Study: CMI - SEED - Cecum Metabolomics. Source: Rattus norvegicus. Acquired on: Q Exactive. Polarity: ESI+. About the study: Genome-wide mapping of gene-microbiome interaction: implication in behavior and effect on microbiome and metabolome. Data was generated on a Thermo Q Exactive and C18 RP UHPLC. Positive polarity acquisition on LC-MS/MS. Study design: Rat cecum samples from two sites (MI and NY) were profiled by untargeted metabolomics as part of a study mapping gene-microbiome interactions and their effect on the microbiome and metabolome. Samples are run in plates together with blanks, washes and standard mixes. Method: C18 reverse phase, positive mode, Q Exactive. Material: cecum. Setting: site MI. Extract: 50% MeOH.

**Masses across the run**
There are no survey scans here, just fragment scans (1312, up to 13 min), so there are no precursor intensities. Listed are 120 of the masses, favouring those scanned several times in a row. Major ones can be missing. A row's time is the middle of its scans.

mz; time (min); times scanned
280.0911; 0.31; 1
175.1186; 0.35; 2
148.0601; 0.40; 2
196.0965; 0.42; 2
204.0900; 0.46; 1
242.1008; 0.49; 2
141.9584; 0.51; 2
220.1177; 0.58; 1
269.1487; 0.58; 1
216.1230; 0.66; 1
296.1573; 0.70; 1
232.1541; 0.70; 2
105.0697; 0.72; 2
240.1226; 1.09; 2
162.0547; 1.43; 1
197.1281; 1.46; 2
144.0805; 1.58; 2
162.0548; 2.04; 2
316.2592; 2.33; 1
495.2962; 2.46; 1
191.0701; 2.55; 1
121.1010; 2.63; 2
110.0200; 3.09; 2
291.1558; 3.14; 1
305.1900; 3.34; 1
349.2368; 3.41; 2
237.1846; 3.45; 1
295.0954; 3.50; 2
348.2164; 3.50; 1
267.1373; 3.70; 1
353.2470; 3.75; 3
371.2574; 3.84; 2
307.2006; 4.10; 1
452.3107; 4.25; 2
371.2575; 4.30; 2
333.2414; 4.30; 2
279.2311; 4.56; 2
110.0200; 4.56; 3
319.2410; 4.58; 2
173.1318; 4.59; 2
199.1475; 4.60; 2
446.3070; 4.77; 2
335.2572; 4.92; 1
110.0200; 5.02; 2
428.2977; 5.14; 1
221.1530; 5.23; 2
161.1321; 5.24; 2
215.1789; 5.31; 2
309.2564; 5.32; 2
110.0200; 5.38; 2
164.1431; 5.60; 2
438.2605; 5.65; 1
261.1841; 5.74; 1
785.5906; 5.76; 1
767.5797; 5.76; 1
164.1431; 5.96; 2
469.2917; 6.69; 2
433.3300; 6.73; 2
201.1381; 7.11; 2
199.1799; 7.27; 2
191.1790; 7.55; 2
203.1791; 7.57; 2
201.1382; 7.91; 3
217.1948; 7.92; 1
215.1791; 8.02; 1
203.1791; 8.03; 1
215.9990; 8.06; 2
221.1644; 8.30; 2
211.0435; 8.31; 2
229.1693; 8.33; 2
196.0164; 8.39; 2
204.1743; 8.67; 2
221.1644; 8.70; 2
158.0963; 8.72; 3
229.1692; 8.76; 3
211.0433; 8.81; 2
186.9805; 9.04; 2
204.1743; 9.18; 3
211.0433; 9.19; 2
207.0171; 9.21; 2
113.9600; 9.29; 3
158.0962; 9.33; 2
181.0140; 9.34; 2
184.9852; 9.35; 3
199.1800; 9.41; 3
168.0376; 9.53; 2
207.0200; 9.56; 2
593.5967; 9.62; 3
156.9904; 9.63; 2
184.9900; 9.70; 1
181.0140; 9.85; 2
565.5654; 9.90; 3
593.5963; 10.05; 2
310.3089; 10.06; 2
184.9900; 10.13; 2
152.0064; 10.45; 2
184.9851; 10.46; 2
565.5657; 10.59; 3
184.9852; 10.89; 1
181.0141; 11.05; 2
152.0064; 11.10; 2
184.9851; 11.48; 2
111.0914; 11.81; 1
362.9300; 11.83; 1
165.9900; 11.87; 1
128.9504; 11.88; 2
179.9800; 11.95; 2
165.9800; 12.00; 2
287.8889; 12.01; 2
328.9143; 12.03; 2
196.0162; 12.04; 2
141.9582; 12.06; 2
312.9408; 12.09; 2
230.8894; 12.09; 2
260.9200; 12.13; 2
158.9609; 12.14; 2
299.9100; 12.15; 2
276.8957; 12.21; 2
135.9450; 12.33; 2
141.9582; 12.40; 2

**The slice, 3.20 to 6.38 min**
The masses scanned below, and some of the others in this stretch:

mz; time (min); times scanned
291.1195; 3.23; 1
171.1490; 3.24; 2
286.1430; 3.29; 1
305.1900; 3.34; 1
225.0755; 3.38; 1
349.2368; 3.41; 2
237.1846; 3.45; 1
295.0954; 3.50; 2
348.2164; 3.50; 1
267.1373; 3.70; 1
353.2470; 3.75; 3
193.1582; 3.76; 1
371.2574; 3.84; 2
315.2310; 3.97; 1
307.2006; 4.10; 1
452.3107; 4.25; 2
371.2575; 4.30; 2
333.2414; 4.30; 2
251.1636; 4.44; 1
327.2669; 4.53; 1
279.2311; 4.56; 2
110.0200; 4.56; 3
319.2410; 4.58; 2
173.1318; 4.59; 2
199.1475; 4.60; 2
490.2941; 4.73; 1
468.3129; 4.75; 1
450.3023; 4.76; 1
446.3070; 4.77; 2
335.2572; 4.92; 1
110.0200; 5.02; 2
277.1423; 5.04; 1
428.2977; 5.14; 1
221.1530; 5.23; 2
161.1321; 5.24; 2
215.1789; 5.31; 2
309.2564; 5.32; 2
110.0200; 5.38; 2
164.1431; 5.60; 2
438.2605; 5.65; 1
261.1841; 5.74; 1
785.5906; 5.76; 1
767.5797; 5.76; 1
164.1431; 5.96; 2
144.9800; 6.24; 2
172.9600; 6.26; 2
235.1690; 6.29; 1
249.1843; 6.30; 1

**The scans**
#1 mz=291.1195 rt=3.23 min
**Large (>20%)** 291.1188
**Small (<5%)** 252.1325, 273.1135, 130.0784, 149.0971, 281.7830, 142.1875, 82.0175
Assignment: Tentative composition C14H20NaO5+. A better scan would help confirm this.

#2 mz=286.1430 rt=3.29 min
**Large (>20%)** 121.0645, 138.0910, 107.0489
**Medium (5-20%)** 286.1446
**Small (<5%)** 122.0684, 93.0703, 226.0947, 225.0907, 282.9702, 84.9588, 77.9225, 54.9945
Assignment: Likely 3-(4-hydroxyphenyl)-N-[2-(4-hydroxyphenyl)ethyl]propanamide, O=C(CCc1ccc(O)cc1)NCCc1ccc(O)cc1 (C17H19NO3, [M+H]+).
Peak formulas, by exact mass:
  107.0489 C7H7O+ hydroxybenzyl
  121.0645 C8H9O+ (piece *CCc1ccc(O)cc1)
  138.0910 C8H12NO+ (piece *NCCc1ccc(O)cc1)
  286.1446 C17H20NO3+ precursor
Possible structures for C17H19NO3 [M+H]+ (probability):
  3-(4-hydroxyphenyl)-N-[2-(4-hydroxyphenyl)ethyl]propanamide, O=C(CCc1ccc(O)cc1)NCCc1ccc(O)cc1 (0.72)
  other (0.28)

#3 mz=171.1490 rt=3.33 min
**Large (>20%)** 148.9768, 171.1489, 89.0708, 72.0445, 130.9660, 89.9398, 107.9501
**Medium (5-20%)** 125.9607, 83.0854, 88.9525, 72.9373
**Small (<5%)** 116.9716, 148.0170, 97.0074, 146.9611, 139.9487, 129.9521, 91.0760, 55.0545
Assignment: Tentative composition C9H19N2O+.

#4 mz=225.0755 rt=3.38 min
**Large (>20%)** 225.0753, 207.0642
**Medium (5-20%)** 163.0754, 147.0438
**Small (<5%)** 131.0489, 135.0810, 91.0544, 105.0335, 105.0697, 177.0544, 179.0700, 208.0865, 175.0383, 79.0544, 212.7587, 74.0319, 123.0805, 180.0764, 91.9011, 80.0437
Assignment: Ion C11H13O5+, likely [M+H]+ of C11H12O5; structure open.
Peak formulas, by exact mass:
  79.0544 C6H7+
  91.0544 C7H7+
  105.0335 C7H5O+
  105.0697 C8H9+
  123.0805 C8H11O+
  131.0489 C9H7O+ (C2H6O4 lost)
  135.0810 C9H11O+ (C2H2O4 lost)
  147.0438 C9H7O2+ (C2H6O3 lost)
  163.0754 C10H11O2+ (CH2O3 lost)
  175.0383 C10H7O3+
  177.0544 C10H9O3+ (CH4O2 lost)
  179.0700 C10H11O3+ (CH2O2 lost)
  207.0642 C11H11O4+ (H2O lost)
  225.0753 C11H13O5+ precursor
Possible structures for C11H12O5 [M+H]+ (probability):
  Multiforisin A, CC=Cc1oc(=O)c(CO)c(OC)c1C=O (0.27)
  Erinaceolactone F, COc1cc2c(c(O)c1CCO)COC2=O (0.13)
  other (0.60)

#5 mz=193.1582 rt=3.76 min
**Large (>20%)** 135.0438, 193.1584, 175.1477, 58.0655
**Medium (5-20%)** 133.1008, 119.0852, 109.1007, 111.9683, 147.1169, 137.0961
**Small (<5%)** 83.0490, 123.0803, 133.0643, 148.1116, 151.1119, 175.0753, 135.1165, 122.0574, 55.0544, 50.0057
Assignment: Ion C13H21O+, likely [M+H]+ of C13H20O; structure open. Much of the strong signal is not assigned to this ion.

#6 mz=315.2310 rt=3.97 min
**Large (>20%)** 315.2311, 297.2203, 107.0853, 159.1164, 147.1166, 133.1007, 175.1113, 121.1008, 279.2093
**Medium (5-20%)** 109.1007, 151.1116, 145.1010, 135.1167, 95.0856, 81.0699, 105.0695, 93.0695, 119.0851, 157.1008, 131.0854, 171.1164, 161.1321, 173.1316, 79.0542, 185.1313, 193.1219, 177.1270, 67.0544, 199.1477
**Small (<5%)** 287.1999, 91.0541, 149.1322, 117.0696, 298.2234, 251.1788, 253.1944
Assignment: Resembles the [M+H-H2O]+ spectrum of 9-acetyl-17-hydroxy-10,14-dimethyl-20-oxahexacyclo[11.9.0.0<2,10>.0<4,9>.0<14, 19>.0<19,21>]docosane (CC(=O)C12CCCCC1CC1C3CC4OC45CC(O)CCC5(C)C3CCC12C, m/z 369.2788); the precursor differs by -C4H6. That gives C21H31O2+. Treat the relationship as a lead only.
Peak formulas, by exact mass:
  67.0544 C5H7+
  79.0542 C6H7+
  81.0699 C6H9+
  91.0541 C7H7+
  93.0695 C7H9+
  95.0856 C7H11+
  105.0695 C8H9+
  107.0853 C8H11+
  109.1007 C8H13+
  117.0696 C9H9+
  119.0851 C9H11+
  121.1008 C9H13+
  131.0854 C10H11+
  133.1007 C10H13+
  135.1167 C10H15+
  145.1010 C11H13+
  147.1166 C11H15+
  149.1322 C11H17+
  151.1116 C10H15O+
  157.1008 C12H13+
  159.1164 C12H15+
  161.1321 C12H17+
  171.1164 C13H15+
  173.1316 C13H17+
  177.1270 C12H17O+
  185.1313 C14H17+
  199.1477 C15H19+
  253.1944 C19H25+ (C2H6O2 lost)
  279.2093 C21H27+ (2 H2O lost)
  297.2203 C21H29O+ (H2O lost)
  315.2311 C21H31O2+ precursor

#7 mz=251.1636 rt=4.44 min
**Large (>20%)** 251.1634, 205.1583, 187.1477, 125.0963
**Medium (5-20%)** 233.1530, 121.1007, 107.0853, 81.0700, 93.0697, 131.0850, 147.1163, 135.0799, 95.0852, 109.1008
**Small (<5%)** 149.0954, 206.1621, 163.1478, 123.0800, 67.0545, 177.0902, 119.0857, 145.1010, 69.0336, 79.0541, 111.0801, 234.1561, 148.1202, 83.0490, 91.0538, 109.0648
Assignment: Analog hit: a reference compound | CCC=CC=CC1(C)OC(CC(CO)OC)=CC1=O | [M+H-H2O]+ | delta +2.0157 | +H2. Ion formula C15H23O3+. Treat the relationship as a lead only.
Peak formulas, by exact mass:
  79.0541 C6H7+
  81.0700 C6H9+
  91.0538 C7H7+
  93.0697 C7H9+
  95.0852 C7H11+
  107.0853 C8H11+
  109.0648 C7H9O+
  109.1008 C8H13+
  111.0801 C7H11O+
  119.0857 C9H11+
  121.1007 C9H13+
  123.0800 C8H11O+
  125.0963 C8H13O+
  131.0850 C10H11+
  135.0799 C9H11O+
  145.1010 C11H13+
  147.1163 C11H15+
  149.0954 C10H13O+
  163.1478 C12H19+ (C3H4O3 lost)
  187.1477 C14H19+ (CH2O2 + H2O lost)
  205.1583 C14H21O+ (CH2O2 lost)
  233.1530 C15H21O2+ (H2O lost)
  251.1634 C15H23O3+ precursor

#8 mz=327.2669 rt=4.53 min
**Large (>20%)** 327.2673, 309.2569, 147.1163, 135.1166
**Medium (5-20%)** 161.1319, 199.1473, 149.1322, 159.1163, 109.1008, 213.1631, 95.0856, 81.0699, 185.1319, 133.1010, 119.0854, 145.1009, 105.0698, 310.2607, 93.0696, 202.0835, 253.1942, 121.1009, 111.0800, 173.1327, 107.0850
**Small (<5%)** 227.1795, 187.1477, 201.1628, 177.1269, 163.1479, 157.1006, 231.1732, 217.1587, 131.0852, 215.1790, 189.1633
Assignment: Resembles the [M+H-2H2O]+ spectrum of Lithocholic acid (CC(CCC(=O)O)C1CCC2C3CCC4CC(O)CCC4(C)C3CCC12C, m/z 341.2839); the precursor differs by -CH2. Ion formula C23H35O+. Treat the relationship as a lead only.
Peak formulas, by exact mass:
  81.0699 C6H9+
  93.0696 C7H9+
  95.0856 C7H11+
  105.0698 C8H9+
  107.0850 C8H11+
  109.1008 C8H13+
  119.0854 C9H11+
  121.1009 C9H13+
  131.0852 C10H11+
  133.1010 C10H13+
  135.1166 C10H15+
  145.1009 C11H13+
  147.1163 C11H15+
  149.1322 C11H17+
  157.1006 C12H13+
  159.1163 C12H15+
  161.1319 C12H17+
  163.1479 C12H19+
  173.1327 C13H17+
  177.1269 C12H17O+
  185.1319 C14H17+
  187.1477 C14H19+
  189.1633 C14H21+
  199.1473 C15H19+
  201.1628 C15H21+
  213.1631 C16H21+
  215.1790 C16H23+
  217.1587 C15H21O+
  227.1795 C17H23+
  231.1732 C16H23O+ (C7H12 lost)
  253.1942 C19H25+ (C4H10O lost)
  309.2569 C23H33+ (H2O lost)
  327.2673 C23H35O+ precursor

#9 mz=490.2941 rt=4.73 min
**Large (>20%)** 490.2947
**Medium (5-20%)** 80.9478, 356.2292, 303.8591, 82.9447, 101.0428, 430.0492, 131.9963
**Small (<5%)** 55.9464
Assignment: Composition C26H45NNaO4S+; not identified further. This ion alone may not settle the call.

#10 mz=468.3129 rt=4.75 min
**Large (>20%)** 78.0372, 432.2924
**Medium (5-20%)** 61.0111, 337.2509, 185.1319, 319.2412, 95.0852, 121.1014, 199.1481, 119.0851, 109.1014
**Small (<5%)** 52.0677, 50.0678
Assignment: Ion C26H46NO4S+, likely [M+H]+ of C26H45NO4S; structure open. Class: Steroids and steroid derivatives.
Peak formulas, by exact mass:
  61.0111 C2H5S+
  78.0372 C2H8NS+
  95.0852 C7H11+
  109.1014 C8H13+
  119.0851 C9H11+
  121.1014 C9H13+
  185.1319 C14H17+
  199.1481 C15H19+
  319.2412 C24H31+
  337.2509 C24H33O+
  432.2924 C26H42NO2S+ (2 H2O lost)
Possible structures for C26H45NO4S [M+H]+ (probability):
  CC(CCC(=O)NCCS)C1CCC2C3C(O)C(O)C4CC(O)CCC4(C)C3CCC12C (in silico) (0.17)
  CC(CCC(=O)O)C1CCC2C3C(O)CC4CC(NCCS)CCC4(C)C3CC(O)C12C (0.03)
  other (0.80)

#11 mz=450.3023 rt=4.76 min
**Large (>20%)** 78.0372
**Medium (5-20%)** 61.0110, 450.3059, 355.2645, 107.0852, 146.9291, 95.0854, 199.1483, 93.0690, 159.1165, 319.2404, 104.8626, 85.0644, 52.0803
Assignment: Tentative composition C26H44NO3S+.
Peak formulas, by exact mass:
  61.0110 C2H5S+
  78.0372 C2H8NS+
  85.0644 C5H9O+
  93.0690 C7H9+
  95.0854 C7H11+
  107.0852 C8H11+
  159.1165 C12H15+
  199.1483 C15H19+
  319.2404 C24H31+
  355.2645 C21H39O2S+ (C5H5NO lost)
  450.3059 C26H44NO3S+ precursor

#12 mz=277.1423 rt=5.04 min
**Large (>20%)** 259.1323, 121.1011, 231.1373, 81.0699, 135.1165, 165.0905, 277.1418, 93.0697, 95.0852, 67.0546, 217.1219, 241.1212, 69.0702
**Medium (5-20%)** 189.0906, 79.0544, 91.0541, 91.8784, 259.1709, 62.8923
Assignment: Tentative composition C16H21O4+.
Peak formulas, by exact mass:
  67.0546 C5H7+
  69.0702 C5H9+
  79.0544 C6H7+
  81.0699 C6H9+
  91.0541 C7H7+
  93.0697 C7H9+
  95.0852 C7H11+
  121.1011 C9H13+
  135.1165 C10H15+
  165.0905 C10H13O2+
  189.0906 C12H13O2+ (C4H8O2 lost)
  217.1219 C14H17O2+ (C2H4O2 lost)
  231.1373 C15H19O2+ (CH2O2 lost)
  241.1212 C16H17O2+ (2 H2O lost)
  259.1323 C16H19O3+ (H2O lost)
  277.1418 C16H21O4+ precursor

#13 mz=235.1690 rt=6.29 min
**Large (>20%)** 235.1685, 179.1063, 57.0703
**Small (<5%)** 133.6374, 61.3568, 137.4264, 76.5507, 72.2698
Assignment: Likely 3,5-Ditert-butyl-4-hydroxybenzaldehyde, CC(C)(C)c1cc(C=O)cc(C(C)(C)C)c1O (C15H22O2, [M+H]+).
Peak formulas, by exact mass:
  57.0703 C4H9+ (piece *C(C)(C)C)
  179.1063 C11H15O2+ (piece *c1cc(C=O)cc(C(C)(C)C)c1O)
  235.1685 C15H23O2+ precursor
Possible structures for C15H22O2 [M+H]+ (probability):
  3,5-Ditert-butyl-4-hydroxybenzaldehyde, CC(C)(C)c1cc(C=O)cc(C(C)(C)C)c1O (0.88)
  3,5-Di-tert-butylsalicylaldehyde, CC(C)(C)c1cc(C=O)c(O)c(C(C)(C)C)c1 (0.06)
  other (0.06)

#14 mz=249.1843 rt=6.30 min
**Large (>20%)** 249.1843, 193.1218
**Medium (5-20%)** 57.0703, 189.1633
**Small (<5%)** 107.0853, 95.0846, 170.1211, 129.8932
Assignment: [M+H]+ of C16H24O2; best candidate, uncertain: 3',5'-Bis(tert-butyl)-4'-hydroxyacetophenone, CC(=O)c1cc(C(C)(C)C)c(O)c(C(C)(C)C)c1.
Peak formulas, by exact mass:
  57.0703 C4H9+
  95.0846 C7H11+
  107.0853 C8H11+
  189.1633 C14H21+ (C2H4O2 lost)
  193.1218 C12H17O2+ (C4H8 lost)
  249.1843 C16H25O2+ precursor
Possible structures for C16H24O2 [M+H]+ (probability):
  3',5'-Bis(tert-butyl)-4'-hydroxyacetophenone, CC(=O)c1cc(C(C)(C)C)c(O)c(C(C)(C)C)c1 (0.55)
  other (0.45)

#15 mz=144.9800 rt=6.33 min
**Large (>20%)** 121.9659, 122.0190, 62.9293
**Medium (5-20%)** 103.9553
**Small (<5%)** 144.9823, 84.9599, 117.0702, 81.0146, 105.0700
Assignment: Reads as inorganic or metal-containing ion.

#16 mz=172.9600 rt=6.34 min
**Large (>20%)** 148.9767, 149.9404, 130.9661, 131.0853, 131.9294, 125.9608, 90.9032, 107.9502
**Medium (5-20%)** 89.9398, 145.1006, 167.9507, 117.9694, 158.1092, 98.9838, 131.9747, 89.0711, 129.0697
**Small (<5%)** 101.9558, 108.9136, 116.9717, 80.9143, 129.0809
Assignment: Reads as inorganic or metal-containing ion.

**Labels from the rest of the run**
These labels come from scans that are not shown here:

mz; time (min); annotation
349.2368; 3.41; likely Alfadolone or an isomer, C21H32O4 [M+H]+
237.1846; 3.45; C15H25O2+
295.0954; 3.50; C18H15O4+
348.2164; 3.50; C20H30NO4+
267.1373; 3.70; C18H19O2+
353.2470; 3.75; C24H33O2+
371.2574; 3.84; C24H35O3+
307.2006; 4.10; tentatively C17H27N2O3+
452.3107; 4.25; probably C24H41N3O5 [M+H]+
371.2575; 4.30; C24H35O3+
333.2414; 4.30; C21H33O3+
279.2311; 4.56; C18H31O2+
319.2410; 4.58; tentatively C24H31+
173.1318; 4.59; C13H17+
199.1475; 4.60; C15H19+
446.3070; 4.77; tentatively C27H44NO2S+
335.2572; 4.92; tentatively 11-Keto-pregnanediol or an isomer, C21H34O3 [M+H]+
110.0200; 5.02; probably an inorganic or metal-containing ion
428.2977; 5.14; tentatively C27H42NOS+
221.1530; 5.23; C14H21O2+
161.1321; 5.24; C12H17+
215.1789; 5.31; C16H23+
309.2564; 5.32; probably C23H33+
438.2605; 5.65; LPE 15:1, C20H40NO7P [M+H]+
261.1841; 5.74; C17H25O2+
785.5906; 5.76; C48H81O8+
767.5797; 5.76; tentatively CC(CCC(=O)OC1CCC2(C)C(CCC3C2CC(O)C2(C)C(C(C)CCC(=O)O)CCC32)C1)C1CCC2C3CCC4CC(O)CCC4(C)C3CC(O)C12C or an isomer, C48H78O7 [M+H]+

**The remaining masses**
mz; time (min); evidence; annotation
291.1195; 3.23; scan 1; tentatively C14H20NaO5+
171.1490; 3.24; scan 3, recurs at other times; tentatively C9H19N2O+ (perhaps background, or a peak's tail)
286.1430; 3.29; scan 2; likely 3-(4-hydroxyphenyl)-N-[2-(4-hydroxyphenyl)ethyl]propanamide, C17H19NO3 [M+H]+
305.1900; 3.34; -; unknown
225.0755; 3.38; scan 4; probably C11H12O5 [M+H]+
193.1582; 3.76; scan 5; probably C13H20O [M+H]+ (the spectrum may be mixed)
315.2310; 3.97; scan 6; C21H31O2+
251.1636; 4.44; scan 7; C15H23O3+
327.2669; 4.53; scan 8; C23H35O+
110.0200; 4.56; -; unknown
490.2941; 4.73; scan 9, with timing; probably [M+Na]+ of the molecule that gives 468.3129 (C26H45NO4S)
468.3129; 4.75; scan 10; probably C26H45NO4S [M+H]+
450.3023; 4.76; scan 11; tentatively C26H44NO3S+
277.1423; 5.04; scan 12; tentatively C16H21O4+
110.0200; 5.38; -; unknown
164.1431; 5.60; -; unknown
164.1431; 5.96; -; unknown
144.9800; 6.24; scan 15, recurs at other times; probably an inorganic or metal-containing ion (perhaps background, or a peak's tail)
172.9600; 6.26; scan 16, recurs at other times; probably an inorganic or metal-containing ion (perhaps background, or a peak's tail)
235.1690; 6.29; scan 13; likely 3,5-Ditert-butyl-4-hydroxybenzaldehyde, C15H22O2 [M+H]+, usually a lab contaminant
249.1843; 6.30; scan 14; tentatively 3',5'-Bis(tert-butyl)-4'-hydroxyacetophenone, C16H24O2 [M+H]+, usually a lab contaminant

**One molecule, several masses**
- At 4.75 min, 2 masses probably come from one molecule, C26H45NO4S: 468.3129 [M+H]+ and 490.2941 [M+Na]+.